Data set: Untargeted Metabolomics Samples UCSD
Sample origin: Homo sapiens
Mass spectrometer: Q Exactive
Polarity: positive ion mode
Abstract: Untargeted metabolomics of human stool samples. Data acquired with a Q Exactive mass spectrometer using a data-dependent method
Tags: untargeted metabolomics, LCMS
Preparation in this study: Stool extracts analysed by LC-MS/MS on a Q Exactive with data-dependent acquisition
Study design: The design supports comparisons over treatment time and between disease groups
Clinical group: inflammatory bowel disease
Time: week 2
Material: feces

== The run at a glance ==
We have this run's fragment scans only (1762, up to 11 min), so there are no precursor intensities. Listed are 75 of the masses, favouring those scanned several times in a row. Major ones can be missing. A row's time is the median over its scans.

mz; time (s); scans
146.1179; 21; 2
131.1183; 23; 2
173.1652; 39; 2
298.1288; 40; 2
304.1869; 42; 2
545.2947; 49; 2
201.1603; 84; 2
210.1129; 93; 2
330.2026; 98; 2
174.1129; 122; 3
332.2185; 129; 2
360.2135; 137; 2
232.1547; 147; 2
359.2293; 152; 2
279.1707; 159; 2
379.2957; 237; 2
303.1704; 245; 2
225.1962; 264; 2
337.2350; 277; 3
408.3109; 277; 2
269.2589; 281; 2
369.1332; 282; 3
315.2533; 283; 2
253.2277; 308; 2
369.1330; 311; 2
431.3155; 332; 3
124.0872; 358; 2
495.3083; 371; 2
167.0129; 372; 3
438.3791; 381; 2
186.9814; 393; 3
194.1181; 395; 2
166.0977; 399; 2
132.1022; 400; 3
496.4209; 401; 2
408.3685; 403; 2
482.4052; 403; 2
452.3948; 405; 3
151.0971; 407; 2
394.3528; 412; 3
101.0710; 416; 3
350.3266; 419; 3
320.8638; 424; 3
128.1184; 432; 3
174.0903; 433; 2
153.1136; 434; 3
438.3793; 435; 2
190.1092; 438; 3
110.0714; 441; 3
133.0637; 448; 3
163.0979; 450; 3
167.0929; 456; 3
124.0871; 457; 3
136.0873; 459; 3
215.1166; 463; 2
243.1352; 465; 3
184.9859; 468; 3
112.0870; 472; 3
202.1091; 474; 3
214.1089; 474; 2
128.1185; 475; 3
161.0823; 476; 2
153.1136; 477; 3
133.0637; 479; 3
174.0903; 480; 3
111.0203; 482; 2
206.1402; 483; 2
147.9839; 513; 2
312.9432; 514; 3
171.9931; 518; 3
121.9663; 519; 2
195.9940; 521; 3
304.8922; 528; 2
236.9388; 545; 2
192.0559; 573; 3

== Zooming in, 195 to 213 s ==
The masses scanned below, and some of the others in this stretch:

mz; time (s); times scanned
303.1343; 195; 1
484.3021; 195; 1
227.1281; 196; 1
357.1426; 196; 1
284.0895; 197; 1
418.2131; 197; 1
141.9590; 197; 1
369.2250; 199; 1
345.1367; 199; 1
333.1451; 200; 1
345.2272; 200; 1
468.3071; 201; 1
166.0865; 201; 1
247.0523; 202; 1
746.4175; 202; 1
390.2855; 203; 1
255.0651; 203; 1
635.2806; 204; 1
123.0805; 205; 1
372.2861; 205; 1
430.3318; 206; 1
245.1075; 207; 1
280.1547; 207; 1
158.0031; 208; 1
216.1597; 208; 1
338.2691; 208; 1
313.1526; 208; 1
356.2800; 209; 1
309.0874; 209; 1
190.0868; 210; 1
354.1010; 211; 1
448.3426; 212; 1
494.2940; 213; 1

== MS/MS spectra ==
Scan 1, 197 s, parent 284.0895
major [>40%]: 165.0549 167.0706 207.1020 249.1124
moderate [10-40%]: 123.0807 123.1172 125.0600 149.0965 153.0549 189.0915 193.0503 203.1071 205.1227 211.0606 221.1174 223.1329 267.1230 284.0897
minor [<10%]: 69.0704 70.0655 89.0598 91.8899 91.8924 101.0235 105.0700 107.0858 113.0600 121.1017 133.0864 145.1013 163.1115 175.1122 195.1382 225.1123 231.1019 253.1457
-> Reads as calcium adduct ion (CaC8H19N3O4Na+).

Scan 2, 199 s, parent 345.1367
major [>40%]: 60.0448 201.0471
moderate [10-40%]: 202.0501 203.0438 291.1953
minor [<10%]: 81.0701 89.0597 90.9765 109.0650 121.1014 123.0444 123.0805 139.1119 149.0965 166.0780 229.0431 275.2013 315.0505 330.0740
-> Tentatively De(carboxymethoxy) cetirizine acetic acid, O=C(O)CN1CCN(C(c2ccccc2)c2ccc(Cl)cc2)CC1 (C19H21ClN2O2, [M+H]+). Class: Benzene and substituted derivatives.
Structure candidates for C19H21ClN2O2 [M+H]+, most likely first:
  De(carboxymethoxy) cetirizine acetic acid, O=C(O)CN1CCN(C(c2ccccc2)c2ccc(Cl)cc2)CC1 (0.68)
  other (0.32)

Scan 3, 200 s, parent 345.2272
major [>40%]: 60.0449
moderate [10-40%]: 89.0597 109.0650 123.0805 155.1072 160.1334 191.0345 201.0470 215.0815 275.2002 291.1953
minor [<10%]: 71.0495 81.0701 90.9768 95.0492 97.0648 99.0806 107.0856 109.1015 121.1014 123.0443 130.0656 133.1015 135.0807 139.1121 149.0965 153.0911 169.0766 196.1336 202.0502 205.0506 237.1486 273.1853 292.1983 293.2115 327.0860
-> Precursor loses 3 H2O to 291.1953. Best ion formula, uncertain: C18H33O6+. Some main peaks are unassigned, so the spectrum may be mixed.

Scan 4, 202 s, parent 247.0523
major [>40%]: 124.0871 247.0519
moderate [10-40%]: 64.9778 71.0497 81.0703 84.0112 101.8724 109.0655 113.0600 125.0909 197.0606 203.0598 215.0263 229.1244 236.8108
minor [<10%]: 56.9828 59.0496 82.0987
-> Precursor loses CH4O to 215.0263. By mass alone: 109.0655 C7H9O+, 81.0703 C6H9+.

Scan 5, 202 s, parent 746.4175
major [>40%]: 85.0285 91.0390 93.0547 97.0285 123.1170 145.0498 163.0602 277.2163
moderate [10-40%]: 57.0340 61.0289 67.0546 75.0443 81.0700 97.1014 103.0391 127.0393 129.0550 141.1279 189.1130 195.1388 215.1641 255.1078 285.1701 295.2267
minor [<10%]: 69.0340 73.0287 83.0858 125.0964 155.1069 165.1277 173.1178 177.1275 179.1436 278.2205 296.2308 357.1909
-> Best ion formula, uncertain: C33H64NO17+.

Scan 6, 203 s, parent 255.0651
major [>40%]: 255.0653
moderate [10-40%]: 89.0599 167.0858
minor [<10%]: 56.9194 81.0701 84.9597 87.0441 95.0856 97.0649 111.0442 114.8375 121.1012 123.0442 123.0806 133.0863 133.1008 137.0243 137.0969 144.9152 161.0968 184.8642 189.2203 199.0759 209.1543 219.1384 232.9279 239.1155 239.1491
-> Best ion formula, uncertain: C15H11O4+.

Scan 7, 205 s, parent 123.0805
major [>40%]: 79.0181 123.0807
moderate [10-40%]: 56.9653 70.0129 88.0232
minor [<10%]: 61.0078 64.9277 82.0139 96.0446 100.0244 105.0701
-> Likely formula C8H10O ([M+H]+, ion C8H11O+).

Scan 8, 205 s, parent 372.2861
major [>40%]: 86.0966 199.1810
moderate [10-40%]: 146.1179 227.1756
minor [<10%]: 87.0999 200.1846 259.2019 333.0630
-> Likely formula C19H37N3O4 ([M+H]+, ion C19H38N3O4+).

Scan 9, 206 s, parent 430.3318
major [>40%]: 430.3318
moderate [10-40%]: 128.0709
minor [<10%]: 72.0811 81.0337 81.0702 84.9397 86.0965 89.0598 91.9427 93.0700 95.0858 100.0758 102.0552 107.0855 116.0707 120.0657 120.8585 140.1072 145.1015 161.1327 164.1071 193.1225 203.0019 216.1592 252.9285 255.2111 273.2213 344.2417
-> Ion formula C27H44NO3+; adduct and structure open.

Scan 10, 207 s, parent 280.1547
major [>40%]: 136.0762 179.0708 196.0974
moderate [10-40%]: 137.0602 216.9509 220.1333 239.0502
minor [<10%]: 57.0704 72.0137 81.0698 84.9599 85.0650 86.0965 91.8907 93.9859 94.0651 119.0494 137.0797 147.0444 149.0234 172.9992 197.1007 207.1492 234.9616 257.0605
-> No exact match. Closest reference: a known compound, CCCCC(=O)NC(Cc1ccc(O)cc1)C(=O)O ([M+H]+ 266.1387), shifted by +14.0157 (+CH2). 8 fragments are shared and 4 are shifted. So [M+H]+ of C15H21NO4. Likely change: one more CH2 (methylated form or homolog). Treat the relationship as a lead only.

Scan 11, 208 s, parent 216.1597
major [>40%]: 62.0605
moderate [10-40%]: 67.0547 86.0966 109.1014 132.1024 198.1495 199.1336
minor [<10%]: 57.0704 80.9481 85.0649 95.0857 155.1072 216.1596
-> Ion formula C11H22NO3+; adduct and structure open. Class: Organonitrogen compounds.

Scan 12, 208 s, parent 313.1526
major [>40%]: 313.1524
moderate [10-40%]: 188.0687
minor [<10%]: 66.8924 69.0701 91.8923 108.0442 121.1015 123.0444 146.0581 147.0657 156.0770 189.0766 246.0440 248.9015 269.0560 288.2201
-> Best ion formula, uncertain: C16H22N2NaO3+.

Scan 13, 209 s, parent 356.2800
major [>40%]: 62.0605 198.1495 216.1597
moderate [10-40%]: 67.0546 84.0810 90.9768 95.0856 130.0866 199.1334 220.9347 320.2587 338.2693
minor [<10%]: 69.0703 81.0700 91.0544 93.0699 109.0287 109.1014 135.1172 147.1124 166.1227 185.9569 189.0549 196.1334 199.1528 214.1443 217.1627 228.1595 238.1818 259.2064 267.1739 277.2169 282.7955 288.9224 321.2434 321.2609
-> Likely formula C20H37NO4 ([M+H]+, ion C20H38NO4+).

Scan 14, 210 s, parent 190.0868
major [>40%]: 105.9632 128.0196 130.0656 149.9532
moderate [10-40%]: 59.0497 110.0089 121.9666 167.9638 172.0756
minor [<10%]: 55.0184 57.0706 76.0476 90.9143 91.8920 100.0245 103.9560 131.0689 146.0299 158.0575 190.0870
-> Precursor loses H2O to 172.0756, C2H4O2 to 130.0656. Best ion formula, uncertain: C11H12NO2+. The call may need more than this one scan. Some main peaks are unassigned, so the spectrum may be mixed.

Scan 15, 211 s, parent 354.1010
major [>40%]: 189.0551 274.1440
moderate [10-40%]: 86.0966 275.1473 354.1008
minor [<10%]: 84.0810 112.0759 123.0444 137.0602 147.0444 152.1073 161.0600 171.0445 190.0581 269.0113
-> Likely formula C16H19NO6S ([M+H]+, ion C16H20NO6S+).
Structure candidates for C16H19NO6S [M+H]+, most likely first:
  O=C(C=CC=Cc1ccc(O)c(OS(=O)(=O)O)c1)N1CCCCC1 (in silico) (0.08)
  O=C(C=CC=Cc1ccc(OS(=O)(=O)O)c(O)c1)N1CCCCC1 (in silico) (0.07)
  other (0.85)

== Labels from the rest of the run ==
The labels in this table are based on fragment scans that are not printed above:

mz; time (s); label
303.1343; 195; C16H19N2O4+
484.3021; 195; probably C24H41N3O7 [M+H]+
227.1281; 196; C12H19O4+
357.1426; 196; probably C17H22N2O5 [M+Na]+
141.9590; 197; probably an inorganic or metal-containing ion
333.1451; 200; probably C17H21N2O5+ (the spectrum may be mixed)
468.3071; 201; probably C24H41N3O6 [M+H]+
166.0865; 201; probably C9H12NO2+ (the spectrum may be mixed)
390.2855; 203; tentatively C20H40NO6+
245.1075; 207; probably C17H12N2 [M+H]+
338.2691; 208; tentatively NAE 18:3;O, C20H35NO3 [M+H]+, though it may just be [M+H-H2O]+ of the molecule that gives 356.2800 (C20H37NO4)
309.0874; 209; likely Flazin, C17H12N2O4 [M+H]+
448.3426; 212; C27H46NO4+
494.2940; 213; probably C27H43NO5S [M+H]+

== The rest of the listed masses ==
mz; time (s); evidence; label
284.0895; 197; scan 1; probably a calcium adduct ion
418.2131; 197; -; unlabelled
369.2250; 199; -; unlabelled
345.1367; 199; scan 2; tentatively De(carboxymethoxy) cetirizine acetic acid, C19H21ClN2O2 [M+H]+
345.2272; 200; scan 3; tentatively C18H33O6+ (the spectrum may be mixed)
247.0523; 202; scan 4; unlabelled
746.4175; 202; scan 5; tentatively C33H64NO17+
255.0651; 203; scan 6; tentatively C15H11O4+
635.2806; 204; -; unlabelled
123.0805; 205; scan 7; probably C8H10O [M+H]+
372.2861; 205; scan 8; probably C19H37N3O4 [M+H]+
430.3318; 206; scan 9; C27H44NO3+
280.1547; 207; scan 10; probably C15H21NO4 [M+H]+
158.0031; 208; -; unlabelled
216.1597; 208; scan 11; C11H22NO3+
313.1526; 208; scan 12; tentatively C16H22N2NaO3+
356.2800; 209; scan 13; probably C20H37NO4 [M+H]+
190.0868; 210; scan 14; tentatively C11H12NO2+ (the spectrum may be mixed)
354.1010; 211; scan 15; probably C16H19NO6S [M+H]+